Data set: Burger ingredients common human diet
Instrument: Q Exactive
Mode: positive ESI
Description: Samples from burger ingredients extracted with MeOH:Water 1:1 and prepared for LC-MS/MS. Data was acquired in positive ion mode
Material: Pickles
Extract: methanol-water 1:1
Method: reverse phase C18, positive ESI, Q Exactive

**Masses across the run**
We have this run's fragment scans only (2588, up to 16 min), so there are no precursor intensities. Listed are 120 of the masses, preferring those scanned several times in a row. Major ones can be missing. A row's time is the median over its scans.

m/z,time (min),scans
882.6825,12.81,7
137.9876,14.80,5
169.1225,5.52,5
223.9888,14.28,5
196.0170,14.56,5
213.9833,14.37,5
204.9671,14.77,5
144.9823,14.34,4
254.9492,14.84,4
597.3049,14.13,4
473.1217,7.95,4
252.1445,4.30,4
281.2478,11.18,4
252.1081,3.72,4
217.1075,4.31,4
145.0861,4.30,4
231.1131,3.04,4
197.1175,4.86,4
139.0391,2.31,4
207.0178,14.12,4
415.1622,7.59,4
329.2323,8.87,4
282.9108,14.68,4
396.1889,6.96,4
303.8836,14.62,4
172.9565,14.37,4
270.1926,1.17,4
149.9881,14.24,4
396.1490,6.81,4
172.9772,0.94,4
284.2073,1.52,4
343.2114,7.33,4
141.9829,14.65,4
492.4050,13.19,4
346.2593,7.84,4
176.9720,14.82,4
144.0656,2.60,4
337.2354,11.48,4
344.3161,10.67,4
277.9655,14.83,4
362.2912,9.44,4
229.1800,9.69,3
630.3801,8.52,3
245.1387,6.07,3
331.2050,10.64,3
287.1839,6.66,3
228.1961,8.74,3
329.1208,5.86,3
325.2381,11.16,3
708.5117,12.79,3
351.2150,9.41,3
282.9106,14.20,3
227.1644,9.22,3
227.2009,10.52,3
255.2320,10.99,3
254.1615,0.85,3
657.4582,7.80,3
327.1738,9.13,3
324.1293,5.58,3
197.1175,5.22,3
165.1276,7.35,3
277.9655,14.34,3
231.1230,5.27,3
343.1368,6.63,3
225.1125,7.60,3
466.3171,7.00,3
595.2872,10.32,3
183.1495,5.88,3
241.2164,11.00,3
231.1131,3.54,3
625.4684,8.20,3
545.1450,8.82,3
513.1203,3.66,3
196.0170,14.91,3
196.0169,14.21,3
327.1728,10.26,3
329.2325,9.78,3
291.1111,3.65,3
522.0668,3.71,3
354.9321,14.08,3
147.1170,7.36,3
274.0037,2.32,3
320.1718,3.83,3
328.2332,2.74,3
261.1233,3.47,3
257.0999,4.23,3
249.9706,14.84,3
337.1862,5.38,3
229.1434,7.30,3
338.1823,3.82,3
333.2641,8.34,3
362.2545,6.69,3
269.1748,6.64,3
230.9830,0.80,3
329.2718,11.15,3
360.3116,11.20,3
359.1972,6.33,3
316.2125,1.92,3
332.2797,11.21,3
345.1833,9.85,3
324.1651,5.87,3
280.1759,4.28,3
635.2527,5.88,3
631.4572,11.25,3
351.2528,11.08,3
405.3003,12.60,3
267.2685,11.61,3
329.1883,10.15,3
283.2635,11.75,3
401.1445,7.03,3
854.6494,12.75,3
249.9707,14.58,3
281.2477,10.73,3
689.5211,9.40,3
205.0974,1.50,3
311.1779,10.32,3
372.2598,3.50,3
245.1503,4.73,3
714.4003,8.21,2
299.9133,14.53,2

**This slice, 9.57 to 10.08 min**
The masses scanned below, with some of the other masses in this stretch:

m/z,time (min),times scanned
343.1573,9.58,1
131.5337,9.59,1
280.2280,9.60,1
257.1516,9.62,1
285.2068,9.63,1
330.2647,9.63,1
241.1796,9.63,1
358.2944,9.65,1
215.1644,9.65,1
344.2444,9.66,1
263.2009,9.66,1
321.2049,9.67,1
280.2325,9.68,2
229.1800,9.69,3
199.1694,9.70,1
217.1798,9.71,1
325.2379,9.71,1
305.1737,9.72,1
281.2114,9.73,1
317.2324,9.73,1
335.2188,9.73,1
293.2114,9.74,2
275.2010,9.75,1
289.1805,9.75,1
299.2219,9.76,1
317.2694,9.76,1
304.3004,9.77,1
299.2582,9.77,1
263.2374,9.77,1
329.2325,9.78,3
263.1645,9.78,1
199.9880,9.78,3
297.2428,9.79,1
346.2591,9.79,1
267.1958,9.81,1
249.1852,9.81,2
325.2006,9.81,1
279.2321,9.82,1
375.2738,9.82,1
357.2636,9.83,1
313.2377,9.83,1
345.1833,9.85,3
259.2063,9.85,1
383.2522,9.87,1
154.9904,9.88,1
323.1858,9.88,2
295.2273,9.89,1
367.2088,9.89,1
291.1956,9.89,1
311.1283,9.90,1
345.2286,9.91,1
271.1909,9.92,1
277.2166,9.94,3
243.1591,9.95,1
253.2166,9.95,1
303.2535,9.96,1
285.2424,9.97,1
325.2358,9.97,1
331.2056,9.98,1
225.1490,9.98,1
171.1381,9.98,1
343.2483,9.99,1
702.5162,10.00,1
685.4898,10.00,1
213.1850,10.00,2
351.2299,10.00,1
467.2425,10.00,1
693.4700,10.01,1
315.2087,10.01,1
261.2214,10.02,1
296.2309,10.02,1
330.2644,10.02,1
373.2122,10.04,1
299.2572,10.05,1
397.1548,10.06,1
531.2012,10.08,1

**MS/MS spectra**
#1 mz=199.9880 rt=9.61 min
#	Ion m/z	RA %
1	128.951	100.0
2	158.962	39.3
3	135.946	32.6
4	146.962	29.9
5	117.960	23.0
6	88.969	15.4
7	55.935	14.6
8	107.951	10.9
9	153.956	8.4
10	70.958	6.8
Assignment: Reads as inorganic or metal-containing ion.

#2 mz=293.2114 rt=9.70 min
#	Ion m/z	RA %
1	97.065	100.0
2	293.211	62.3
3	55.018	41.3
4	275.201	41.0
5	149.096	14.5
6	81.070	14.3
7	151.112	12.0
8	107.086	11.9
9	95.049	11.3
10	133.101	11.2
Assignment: Composition C18H29O3+; not identified further.
Peaks: m/z 55.018 C3H3O+; m/z 81.070 C6H9+; m/z 95.049 C6H7O+; m/z 97.065 C6H9O+; m/z 107.086 C8H11+; m/z 149.096 C10H13O+; m/z 151.112 C10H15O+; m/z 275.201 C18H27O2+ (loss of H2O); m/z 293.211 precursor

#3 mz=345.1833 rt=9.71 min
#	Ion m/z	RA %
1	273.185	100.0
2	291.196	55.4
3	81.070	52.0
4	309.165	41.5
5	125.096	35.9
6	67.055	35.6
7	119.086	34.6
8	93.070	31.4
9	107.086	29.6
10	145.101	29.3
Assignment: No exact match. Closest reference: FA 18:2;O3 ([M+H-H2O]+ 311.2217), shifted by +33.9610 (+Cl -H). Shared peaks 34, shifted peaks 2. Ion formula C18H30ClO4+. Treat the relationship as a lead only.
Peaks: m/z 67.055 C5H7+; m/z 81.070 C6H9+; m/z 93.070 C7H9+; m/z 107.086 C8H11+; m/z 119.086 C9H11+; m/z 125.096 C8H13O+; m/z 145.101 C11H13+

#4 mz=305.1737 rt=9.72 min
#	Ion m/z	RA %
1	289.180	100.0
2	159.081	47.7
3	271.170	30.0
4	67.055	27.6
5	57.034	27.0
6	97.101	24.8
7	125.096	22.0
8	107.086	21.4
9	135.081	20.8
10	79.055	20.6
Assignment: Ion formula probably C18H25O4+.
Peaks: m/z 57.034 C3H5O+; m/z 67.055 C5H7+; m/z 79.055 C6H7+; m/z 97.101 C7H13+; m/z 107.086 C8H11+; m/z 125.096 C8H13O+; m/z 135.081 C9H11O+; m/z 159.081 C11H11O+

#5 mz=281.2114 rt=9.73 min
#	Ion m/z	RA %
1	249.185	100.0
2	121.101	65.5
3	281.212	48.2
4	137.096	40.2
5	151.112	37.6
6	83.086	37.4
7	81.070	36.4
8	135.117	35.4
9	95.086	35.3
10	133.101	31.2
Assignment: Composition C17H29O3+; not identified further.
Peaks: m/z 81.070 C6H9+; m/z 83.086 C6H11+; m/z 95.086 C7H11+; m/z 137.096 C9H13O+; m/z 151.112 C10H15O+; m/z 249.185 C16H25O2+ (loss of CH4O); m/z 281.212 precursor

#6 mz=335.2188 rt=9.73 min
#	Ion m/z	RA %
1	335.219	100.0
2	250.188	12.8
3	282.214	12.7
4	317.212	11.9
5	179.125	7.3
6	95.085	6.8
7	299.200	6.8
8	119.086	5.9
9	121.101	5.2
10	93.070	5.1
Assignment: Ion formula probably C18H32NaO4+. Another ion of the same compound would help confirm this.
Peaks: m/z 93.070 C7H9+; m/z 95.085 C7H11+; m/z 119.086 C9H11+; m/z 335.219 precursor

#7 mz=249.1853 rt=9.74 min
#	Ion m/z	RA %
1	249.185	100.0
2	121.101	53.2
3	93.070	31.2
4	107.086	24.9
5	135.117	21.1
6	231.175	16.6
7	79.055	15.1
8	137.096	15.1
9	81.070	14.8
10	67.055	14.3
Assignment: Composition C16H25O2+; not identified further.
Peaks: m/z 67.055 C5H7+; m/z 79.055 C6H7+; m/z 81.070 C6H9+; m/z 93.070 C7H9+; m/z 107.086 C8H11+; m/z 137.096 C9H13O+; m/z 231.175 C16H23O+ (loss of H2O); m/z 249.185 precursor

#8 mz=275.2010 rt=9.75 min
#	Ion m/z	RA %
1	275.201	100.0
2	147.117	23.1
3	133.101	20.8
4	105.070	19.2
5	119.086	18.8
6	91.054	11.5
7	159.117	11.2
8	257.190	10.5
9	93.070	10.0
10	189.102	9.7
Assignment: Composition C18H27O2+; not identified further. Class: Fatty Acyls.
Peaks: m/z 91.054 C7H7+; m/z 93.070 C7H9+; m/z 105.070 C8H9+; m/z 119.086 C9H11+; m/z 147.117 C11H15+; m/z 159.117 C12H15+; m/z 257.190 C18H25O+ (loss of H2O); m/z 275.201 precursor

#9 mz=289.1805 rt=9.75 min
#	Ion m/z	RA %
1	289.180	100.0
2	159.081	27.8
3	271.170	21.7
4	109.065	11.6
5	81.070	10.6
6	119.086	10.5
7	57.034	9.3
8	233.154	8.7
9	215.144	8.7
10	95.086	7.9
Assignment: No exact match. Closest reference: FA 18:2;O3 ([M+H-2H2O]+ 293.2111), shifted by -4.0313 (-H4). 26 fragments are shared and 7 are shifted. That gives C18H25O3+. The formula is firmer than the structure.
Peaks: m/z 81.070 C6H9+; m/z 95.086 C7H11+; m/z 109.065 C7H9O+; m/z 119.086 C9H11+; m/z 159.081 C11H11O+; m/z 271.170 C18H23O2+ (loss of H2O); m/z 289.180 precursor

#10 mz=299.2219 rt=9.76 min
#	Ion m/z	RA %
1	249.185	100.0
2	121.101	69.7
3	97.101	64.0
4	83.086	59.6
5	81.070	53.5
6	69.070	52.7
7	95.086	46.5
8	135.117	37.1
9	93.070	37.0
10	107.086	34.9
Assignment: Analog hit: Rangiformic acid | CCCCCCCCCCCCCCC(C(=O)OC)C(CC(=O)O)C(=O)O | [M+H]+ | delta -88.0524 | -C4H8O2. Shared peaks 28, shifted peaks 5. Formula C17H30O4, [M+H]+. The scaffold is a hypothesis.
Peaks: m/z 69.070 C5H9+; m/z 81.070 C6H9+; m/z 83.086 C6H11+; m/z 93.070 C7H9+; m/z 95.086 C7H11+; m/z 97.101 C7H13+; m/z 107.086 C8H11+; m/z 249.185 C16H25O2+

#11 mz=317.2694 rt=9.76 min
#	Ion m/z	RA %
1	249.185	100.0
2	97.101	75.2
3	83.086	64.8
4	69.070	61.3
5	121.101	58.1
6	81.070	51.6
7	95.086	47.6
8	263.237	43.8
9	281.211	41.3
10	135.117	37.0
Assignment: Likely formula C18H36O4 ([M+H]+, ion C18H37O4+). Class: Fatty Acyls.
Peaks: m/z 69.070 C5H9+; m/z 81.070 C6H9+; m/z 83.086 C6H11+; m/z 95.086 C7H11+; m/z 97.101 C7H13+; m/z 263.237 C18H31O+ (loss of 3 H2O)

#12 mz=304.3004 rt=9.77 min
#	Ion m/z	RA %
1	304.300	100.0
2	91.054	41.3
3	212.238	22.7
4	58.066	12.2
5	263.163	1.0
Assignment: Composition C21H38N+; not identified further. Class: Benzene and substituted derivatives.
Peaks: m/z 58.066 C3H8N+; m/z 91.054 C7H7+; m/z 212.238 C14H30N+ (loss of C7H8); m/z 304.300 precursor

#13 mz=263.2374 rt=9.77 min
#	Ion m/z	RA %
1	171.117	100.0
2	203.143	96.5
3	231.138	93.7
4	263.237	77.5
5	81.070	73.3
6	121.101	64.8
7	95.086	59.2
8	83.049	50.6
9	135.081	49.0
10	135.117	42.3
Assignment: Composition C18H31O+; not identified further.
Peaks: m/z 81.070 C6H9+; m/z 83.049 C5H7O+; m/z 95.086 C7H11+; m/z 135.081 C9H11O+; m/z 263.237 precursor

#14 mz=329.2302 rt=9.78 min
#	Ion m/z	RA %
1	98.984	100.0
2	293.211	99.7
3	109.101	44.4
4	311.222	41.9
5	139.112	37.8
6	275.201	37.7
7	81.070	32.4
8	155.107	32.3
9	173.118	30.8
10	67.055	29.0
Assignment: Fragments with one fitting formula: 109.101 C8H13+, 81.070 C6H9+, 67.055 C5H7+. Formula: undetermined. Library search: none.

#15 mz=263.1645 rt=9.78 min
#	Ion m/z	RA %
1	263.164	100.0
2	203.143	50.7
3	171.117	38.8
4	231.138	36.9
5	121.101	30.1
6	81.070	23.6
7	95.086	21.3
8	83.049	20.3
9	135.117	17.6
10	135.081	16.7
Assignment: Composition C16H23O3+; not identified further.
Peaks: m/z 81.070 C6H9+; m/z 83.049 C5H7O+; m/z 95.086 C7H11+; m/z 135.081 C9H11O+; m/z 171.117 C13H15+ (loss of C3H8O3); m/z 203.143 C14H19O+ (loss of C2H4O2); m/z 231.138 C15H19O2+ (loss of CH4O); m/z 263.164 precursor

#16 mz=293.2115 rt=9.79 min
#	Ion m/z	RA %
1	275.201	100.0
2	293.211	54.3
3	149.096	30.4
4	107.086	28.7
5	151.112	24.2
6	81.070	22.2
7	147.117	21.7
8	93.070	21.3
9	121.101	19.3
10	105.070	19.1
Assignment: Composition C18H29O3+; not identified further. Class: Fatty Acyls.
Peaks: m/z 81.070 C6H9+; m/z 93.070 C7H9+; m/z 105.070 C8H9+; m/z 107.086 C8H11+; m/z 147.117 C11H15+; m/z 149.096 C10H13O+; m/z 151.112 C10H15O+; m/z 275.201 C18H27O2+ (loss of H2O); m/z 293.211 precursor

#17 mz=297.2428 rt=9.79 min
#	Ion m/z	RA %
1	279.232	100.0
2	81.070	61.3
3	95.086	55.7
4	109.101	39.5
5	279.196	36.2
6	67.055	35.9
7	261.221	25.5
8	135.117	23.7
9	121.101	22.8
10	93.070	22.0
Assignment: Composition C18H33O3+; not identified further.
Peaks: m/z 67.055 C5H7+; m/z 81.070 C6H9+; m/z 93.070 C7H9+; m/z 95.086 C7H11+; m/z 109.101 C8H13+; m/z 261.221 C18H29O+ (loss of 2 H2O); m/z 279.232 C18H31O2+ (loss of H2O)

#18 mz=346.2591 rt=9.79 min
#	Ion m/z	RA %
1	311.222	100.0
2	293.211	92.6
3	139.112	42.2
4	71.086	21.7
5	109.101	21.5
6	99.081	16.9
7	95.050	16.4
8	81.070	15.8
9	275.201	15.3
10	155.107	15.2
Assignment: Likely formula C18H32O5 ([M+NH4]+, ion C18H36NO5+).
Peaks: m/z 71.086 C5H11+; m/z 81.070 C6H9+; m/z 95.050 C6H7O+; m/z 99.081 C6H11O+; m/z 109.101 C8H13+; m/z 139.112 C9H15O+; m/z 155.107 C9H15O2+; m/z 275.201 C18H27O2+; m/z 293.211 C18H29O3+ (loss of 2 H2O + NH3); m/z 311.222 C18H31O4+ (loss of H2O + NH3)

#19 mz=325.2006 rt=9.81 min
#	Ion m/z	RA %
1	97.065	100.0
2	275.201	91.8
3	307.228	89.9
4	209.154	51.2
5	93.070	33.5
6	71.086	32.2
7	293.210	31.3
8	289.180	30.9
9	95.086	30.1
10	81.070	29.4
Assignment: Composition C18H29O5+; not identified further.
Peaks: m/z 71.086 C5H11+; m/z 81.070 C6H9+; m/z 93.070 C7H9+; m/z 95.086 C7H11+; m/z 97.065 C6H9O+; m/z 209.154 C13H21O2+; m/z 289.180 C18H25O3+ (loss of 2 H2O)

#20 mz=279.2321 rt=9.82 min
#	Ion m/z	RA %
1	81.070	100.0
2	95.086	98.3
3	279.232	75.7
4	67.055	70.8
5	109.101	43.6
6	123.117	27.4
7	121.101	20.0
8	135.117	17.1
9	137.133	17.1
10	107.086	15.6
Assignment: Composition C18H31O2+; not identified further. Class: Fatty Acyls.
Peaks: m/z 67.055 C5H7+; m/z 81.070 C6H9+; m/z 95.086 C7H11+; m/z 107.086 C8H11+; m/z 109.101 C8H13+; m/z 123.117 C9H15+; m/z 137.133 C10H17+; m/z 279.232 precursor

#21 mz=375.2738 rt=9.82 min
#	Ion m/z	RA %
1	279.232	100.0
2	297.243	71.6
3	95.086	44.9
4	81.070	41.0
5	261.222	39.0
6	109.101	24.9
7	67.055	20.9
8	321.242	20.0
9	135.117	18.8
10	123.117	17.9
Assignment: Likely formula C20H38O6 ([M+H]+, ion C20H39O6+). Class: Fatty Acyls.
Peaks: m/z 67.055 C5H7+; m/z 81.070 C6H9+; m/z 95.086 C7H11+; m/z 109.101 C8H13+; m/z 123.117 C9H15+; m/z 261.222 C18H29O+; m/z 279.232 C18H31O2+; m/z 297.243 C18H33O3+ (loss of C2H6O3); m/z 321.242 C20H33O3+ (loss of 3 H2O)

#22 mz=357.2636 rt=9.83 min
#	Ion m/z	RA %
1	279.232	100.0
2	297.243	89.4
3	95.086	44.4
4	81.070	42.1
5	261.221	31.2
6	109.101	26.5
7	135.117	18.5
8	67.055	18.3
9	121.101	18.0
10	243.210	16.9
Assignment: Elutes with scan 21, and the two masses fit one molecule, C20H38O6, as [M+H]+ there and [M+H-H2O]+ here. The ion is then C20H37O5+.
Peaks: m/z 67.055 C5H7+; m/z 81.070 C6H9+; m/z 95.086 C7H11+; m/z 109.101 C8H13+; m/z 243.210 C18H27+; m/z 261.221 C18H29O+; m/z 279.232 C18H31O2+ (loss of C2H6O3); m/z 297.243 C18H33O3+ (loss of C2H4O2)

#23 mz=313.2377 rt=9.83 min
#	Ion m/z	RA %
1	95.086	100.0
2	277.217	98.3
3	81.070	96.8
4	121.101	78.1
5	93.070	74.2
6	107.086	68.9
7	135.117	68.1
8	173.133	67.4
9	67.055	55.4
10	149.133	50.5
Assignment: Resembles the [M+H-H2O]+ spectrum of FA 18:2;O3 (m/z 311.2217); the precursor differs by +H2. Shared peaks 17, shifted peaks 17. Ion formula C18H33O4+. Likely change: two more hydrogens (a reduced form). The link is tentative.
Peaks: m/z 67.055 C5H7+; m/z 81.070 C6H9+; m/z 93.070 C7H9+; m/z 95.086 C7H11+; m/z 107.086 C8H11+; m/z 149.133 C11H17+; m/z 277.217 C18H29O2+ (loss of 2 H2O)

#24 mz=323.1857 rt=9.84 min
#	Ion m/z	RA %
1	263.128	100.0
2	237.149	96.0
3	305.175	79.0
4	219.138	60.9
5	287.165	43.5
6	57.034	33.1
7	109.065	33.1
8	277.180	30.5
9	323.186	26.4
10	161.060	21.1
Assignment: Composition C18H27O5+; not identified further.
Peaks: m/z 57.034 C3H5O+; m/z 109.065 C7H9O+; m/z 161.060 C10H9O2+; m/z 219.138 C14H19O2+; m/z 237.149 C14H21O3+ (loss of C4H6O2); m/z 263.128 C15H19O4+ (loss of C3H8O); m/z 277.180 C17H25O3+ (loss of CH2O2); m/z 287.165 C18H23O3+ (loss of 2 H2O); m/z 305.175 C18H25O4+ (loss of H2O); m/z 323.186 precursor

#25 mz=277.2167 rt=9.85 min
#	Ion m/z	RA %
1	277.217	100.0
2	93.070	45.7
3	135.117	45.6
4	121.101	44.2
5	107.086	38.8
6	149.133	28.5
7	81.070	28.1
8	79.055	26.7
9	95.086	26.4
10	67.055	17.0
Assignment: Composition C18H29O2+; not identified further.
Peaks: m/z 67.055 C5H7+; m/z 79.055 C6H7+; m/z 81.070 C6H9+; m/z 93.070 C7H9+; m/z 95.086 C7H11+; m/z 107.086 C8H11+; m/z 149.133 C11H17+; m/z 277.217 precursor

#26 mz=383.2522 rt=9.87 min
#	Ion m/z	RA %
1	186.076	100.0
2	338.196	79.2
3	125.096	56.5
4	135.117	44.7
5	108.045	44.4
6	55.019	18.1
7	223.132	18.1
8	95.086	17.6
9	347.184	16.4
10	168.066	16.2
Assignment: Fragments with one fitting formula: 168.066 C8H10NO3+, 125.096 C8H13O+, 108.045 C6H6NO+, 95.086 C7H11+. Formula: undetermined. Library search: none.

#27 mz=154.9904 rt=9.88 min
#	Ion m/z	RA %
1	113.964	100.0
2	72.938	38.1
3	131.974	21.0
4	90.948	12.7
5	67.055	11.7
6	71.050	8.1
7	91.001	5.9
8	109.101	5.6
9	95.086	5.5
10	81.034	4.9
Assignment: Reads as inorganic or metal-containing ion.

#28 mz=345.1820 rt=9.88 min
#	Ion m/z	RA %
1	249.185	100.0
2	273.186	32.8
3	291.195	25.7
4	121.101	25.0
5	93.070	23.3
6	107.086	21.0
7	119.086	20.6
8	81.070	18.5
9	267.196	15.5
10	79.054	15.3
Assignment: Fragments with one fitting formula: 119.086 C9H11+, 107.086 C8H11+, 93.070 C7H9+, 81.070 C6H9+, 79.054 C6H7+. Tentative formulas, best first: C19H25N2O4+ 0.19. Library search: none.

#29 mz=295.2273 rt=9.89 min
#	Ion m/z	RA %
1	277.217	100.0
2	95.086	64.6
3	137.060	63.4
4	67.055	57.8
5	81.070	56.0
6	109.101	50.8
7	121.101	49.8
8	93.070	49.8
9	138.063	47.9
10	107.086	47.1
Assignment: Composition C18H31O3+; not identified further.
Peaks: m/z 67.055 C5H7+; m/z 81.070 C6H9+; m/z 93.070 C7H9+; m/z 95.086 C7H11+; m/z 107.086 C8H11+; m/z 109.101 C8H13+; m/z 137.060 C8H9O2+; m/z 277.217 C18H29O2+ (loss of H2O)

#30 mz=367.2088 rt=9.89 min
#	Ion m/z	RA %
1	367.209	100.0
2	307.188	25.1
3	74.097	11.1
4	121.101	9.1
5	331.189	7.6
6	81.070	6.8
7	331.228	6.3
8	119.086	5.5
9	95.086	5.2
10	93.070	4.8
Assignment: Likely formula C18H32O6 ([M+Na]+, ion C18H32NaO6+). Another ion of the same compound would help confirm this.
Peaks: m/z 81.070 C6H9+; m/z 93.070 C7H9+; m/z 95.086 C7H11+; m/z 119.086 C9H11+; m/z 307.188 C16H28NaO4+ (loss of C2H4O2); m/z 367.209 precursor

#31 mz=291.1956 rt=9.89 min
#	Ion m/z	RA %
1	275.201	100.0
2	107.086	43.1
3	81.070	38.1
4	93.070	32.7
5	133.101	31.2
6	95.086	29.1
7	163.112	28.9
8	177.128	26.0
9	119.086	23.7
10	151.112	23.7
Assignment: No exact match. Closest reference: FA 18:2;O3 ([M+H-2H2O]+ 293.2111), shifted by -2.0157 (-H2). 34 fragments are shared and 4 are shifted. That gives C18H27O3+. Treat the relationship as a lead only.
Peaks: m/z 81.070 C6H9+; m/z 93.070 C7H9+; m/z 95.086 C7H11+; m/z 107.086 C8H11+; m/z 119.086 C9H11+; m/z 151.112 C10H15O+; m/z 163.112 C11H15O+

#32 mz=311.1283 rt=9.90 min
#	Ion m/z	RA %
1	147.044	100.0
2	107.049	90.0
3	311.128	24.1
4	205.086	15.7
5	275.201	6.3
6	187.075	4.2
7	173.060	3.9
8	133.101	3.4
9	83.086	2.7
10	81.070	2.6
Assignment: Likely formula C19H18O4 ([M+H]+, ion C19H19O4+).
Peaks: m/z 107.049 C7H7O+; m/z 147.044 C9H7O2+; m/z 187.075 C12H11O2+; m/z 205.086 C12H13O3+; m/z 311.128 precursor
Candidates for C19H18O4 [M+H]+, with the chance of each: 5-hydroxy-1,7-bis(4-hydroxyphenyl)hepta-4,6-dien-3-one, O=C(C=C(O)C=Cc1ccc(O)cc1)CCc1ccc(O)cc1: 42%; none of these: 58%

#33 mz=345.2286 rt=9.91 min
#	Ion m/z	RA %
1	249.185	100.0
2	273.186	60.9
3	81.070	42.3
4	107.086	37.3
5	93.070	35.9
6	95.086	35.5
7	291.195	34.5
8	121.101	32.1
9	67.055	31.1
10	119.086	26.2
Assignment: Likely formula C18H32O6 ([M+H]+, ion C18H33O6+).
Peaks: m/z 67.055 C5H7+; m/z 81.070 C6H9+; m/z 93.070 C7H9+; m/z 95.086 C7H11+; m/z 107.086 C8H11+; m/z 119.086 C9H11+; m/z 249.185 C16H25O2+; m/z 273.186 C18H25O2+; m/z 291.195 C18H27O3+ (loss of 3 H2O)

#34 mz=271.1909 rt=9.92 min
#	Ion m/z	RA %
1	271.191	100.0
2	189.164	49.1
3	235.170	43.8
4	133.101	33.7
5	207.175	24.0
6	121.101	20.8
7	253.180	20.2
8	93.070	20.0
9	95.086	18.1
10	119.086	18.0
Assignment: Likely formula C15H26O4 ([M+H]+, ion C15H27O4+). Class: Fatty Acyls.
Peaks: m/z 93.070 C7H9+; m/z 95.086 C7H11+; m/z 119.086 C9H11+; m/z 189.164 C14H21+; m/z 207.175 C14H23O+ (loss of CH2O2 + H2O); m/z 235.170 C15H23O2+ (loss of 2 H2O); m/z 253.180 C15H25O3+ (loss of H2O); m/z 271.191 precursor

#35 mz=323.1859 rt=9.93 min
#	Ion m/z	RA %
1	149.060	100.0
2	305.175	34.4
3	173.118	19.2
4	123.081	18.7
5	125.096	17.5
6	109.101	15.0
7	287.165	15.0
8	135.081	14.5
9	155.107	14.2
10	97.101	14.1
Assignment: Composition C18H27O5+; not identified further.
Peaks: m/z 97.101 C7H13+; m/z 109.101 C8H13+; m/z 123.081 C8H11O+; m/z 125.096 C8H13O+; m/z 135.081 C9H11O+; m/z 149.060 C9H9O2+; m/z 155.107 C9H15O2+; m/z 173.118 C9H17O3+; m/z 287.165 C18H23O3+ (loss of 2 H2O); m/z 305.175 C18H25O4+ (loss of H2O)

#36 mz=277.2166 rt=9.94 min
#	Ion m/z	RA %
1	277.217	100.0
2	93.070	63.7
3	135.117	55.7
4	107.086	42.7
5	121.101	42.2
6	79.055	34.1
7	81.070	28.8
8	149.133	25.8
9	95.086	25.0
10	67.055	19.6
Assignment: Composition C18H29O2+; not identified further.
Peaks: m/z 67.055 C5H7+; m/z 79.055 C6H7+; m/z 81.070 C6H9+; m/z 93.070 C7H9+; m/z 95.086 C7H11+; m/z 107.086 C8H11+; m/z 149.133 C11H17+; m/z 277.217 precursor

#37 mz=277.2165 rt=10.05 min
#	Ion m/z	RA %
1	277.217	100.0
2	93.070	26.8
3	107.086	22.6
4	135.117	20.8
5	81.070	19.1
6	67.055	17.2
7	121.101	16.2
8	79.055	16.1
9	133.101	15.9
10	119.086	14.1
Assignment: Composition C18H29O2+; not identified further.
Peaks: m/z 67.055 C5H7+; m/z 79.055 C6H7+; m/z 81.070 C6H9+; m/z 93.070 C7H9+; m/z 107.086 C8H11+; m/z 119.086 C9H11+; m/z 277.217 precursor

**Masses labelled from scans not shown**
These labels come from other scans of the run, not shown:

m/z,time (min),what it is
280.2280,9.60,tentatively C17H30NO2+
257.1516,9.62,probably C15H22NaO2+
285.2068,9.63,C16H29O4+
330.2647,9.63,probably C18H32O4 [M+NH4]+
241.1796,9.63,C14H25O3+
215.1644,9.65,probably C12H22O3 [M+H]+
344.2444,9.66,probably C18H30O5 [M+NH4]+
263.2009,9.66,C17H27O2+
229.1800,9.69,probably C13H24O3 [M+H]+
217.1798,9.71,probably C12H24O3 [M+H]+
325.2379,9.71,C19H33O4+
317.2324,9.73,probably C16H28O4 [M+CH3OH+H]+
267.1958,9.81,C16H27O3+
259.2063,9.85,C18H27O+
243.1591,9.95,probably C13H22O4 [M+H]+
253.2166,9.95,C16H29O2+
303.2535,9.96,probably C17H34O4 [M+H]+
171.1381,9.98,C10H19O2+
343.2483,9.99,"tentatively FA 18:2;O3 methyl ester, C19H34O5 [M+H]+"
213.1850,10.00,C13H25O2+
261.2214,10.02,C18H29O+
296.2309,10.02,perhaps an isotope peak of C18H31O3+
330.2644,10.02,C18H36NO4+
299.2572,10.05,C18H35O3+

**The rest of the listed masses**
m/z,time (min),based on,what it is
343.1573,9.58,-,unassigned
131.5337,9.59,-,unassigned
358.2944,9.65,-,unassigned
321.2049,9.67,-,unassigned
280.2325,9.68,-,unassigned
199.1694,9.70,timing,probably [M+H-H2O]+ of the molecule that gives 217.1798 (C12H24O3)
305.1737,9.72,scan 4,tentatively C18H25O4+
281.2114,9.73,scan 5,C17H29O3+
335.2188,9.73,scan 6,tentatively C18H32NaO4+
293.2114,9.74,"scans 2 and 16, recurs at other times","C18H29O3+ (perhaps background, or a peak's tail)"
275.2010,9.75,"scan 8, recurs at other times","C18H27O2+ (perhaps background, or a peak's tail)"
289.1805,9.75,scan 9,C18H25O3+
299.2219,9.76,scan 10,probably C17H30O4 [M+H]+
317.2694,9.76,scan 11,probably C18H36O4 [M+H]+
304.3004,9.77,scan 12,C21H38N+
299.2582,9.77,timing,probably [M+H-H2O]+ of the molecule that gives 317.2694 (C18H36O4)
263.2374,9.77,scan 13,C18H31O+
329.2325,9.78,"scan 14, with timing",probably [M+H]+ of the molecule that gives 346.2591 (C18H32O5)
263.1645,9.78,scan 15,C16H23O3+
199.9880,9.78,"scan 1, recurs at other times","probably an inorganic or metal-containing ion (perhaps background, or a peak's tail)"
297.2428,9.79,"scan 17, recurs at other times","C18H33O3+ (perhaps background, or a peak's tail)"
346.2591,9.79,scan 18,probably C18H32O5 [M+NH4]+
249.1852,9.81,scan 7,C16H25O2+
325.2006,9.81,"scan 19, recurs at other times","C18H29O5+ (perhaps background, or a peak's tail)"
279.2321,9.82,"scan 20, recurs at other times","C18H31O2+ (perhaps background, or a peak's tail)"
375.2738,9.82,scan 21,probably C20H38O6 [M+H]+
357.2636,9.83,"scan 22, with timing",probably [M+H-H2O]+ of the molecule that gives 375.2738 (C20H38O6)
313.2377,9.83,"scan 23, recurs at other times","C18H33O4+ (perhaps background, or a peak's tail)"
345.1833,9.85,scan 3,C18H30ClO4+
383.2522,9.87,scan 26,unassigned
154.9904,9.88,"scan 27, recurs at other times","probably an inorganic or metal-containing ion (perhaps background, or a peak's tail)"
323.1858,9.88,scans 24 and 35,C18H27O5+
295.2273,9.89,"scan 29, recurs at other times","C18H31O3+ (perhaps background, or a peak's tail)"
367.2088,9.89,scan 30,probably C18H32O6 [M+Na]+
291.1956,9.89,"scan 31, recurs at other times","C18H27O3+ (perhaps background, or a peak's tail)"
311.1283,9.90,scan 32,probably C19H18O4 [M+H]+
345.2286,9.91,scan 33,probably C18H32O6 [M+H]+
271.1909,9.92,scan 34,probably C15H26O4 [M+H]+
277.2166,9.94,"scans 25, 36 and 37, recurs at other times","C18H29O2+ (perhaps background, or a peak's tail)"
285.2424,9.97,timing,probably [M+H-H2O]+ of the molecule that gives 303.2535 (C17H34O4)
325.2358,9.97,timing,probably [M+Na]+ of the molecule that gives 303.2535 (C17H34O4)
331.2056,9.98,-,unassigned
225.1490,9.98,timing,probably [M+H-H2O]+ of the molecule that gives 243.1591 (C13H22O4)
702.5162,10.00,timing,probably [2M+NH4]+ of the molecule that gives 343.2483 (tentatively FA 18:2;O3 methyl ester)
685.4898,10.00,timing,probably [2M+H]+ of the molecule that gives 343.2483 (tentatively FA 18:2;O3 methyl ester)
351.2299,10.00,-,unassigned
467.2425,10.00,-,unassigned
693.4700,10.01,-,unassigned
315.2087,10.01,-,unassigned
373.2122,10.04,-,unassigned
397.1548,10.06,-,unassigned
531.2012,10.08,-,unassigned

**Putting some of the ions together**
- At 9.71 min, 2 masses probably come from one molecule, C12H24O3: 217.1798 [M+H]+ and 199.1694 [M+H-H2O]+.
- At 9.76 min, 2 masses probably come from one molecule, C18H36O4: 317.2694 [M+H]+ and 299.2582 [M+H-H2O]+.
- At 9.79 min, 2 masses probably come from one molecule, C18H32O5: 346.2591 [M+NH4]+ and 329.2325 [M+H]+.
- At 9.82 min, 2 masses probably come from one molecule, C20H38O6: 375.2738 [M+H]+ and 357.2636 [M+H-H2O]+.
- At 9.95 min, 2 masses probably come from one molecule, C13H22O4: 243.1591 [M+H]+ and 225.1490 [M+H-H2O]+.
- At 9.96 min, 3 masses probably come from one molecule, C17H34O4: 303.2535 [M+H]+, 325.2358 [M+Na]+ and 285.2424 [M+H-H2O]+.
- At 9.99 min, 3 masses probably come from one molecule, tentatively FA 18:2;O3 methyl ester (C19H34O5): 343.2483 [M+H]+, 685.4898 [2M+H]+ and 702.5162 [2M+NH4]+.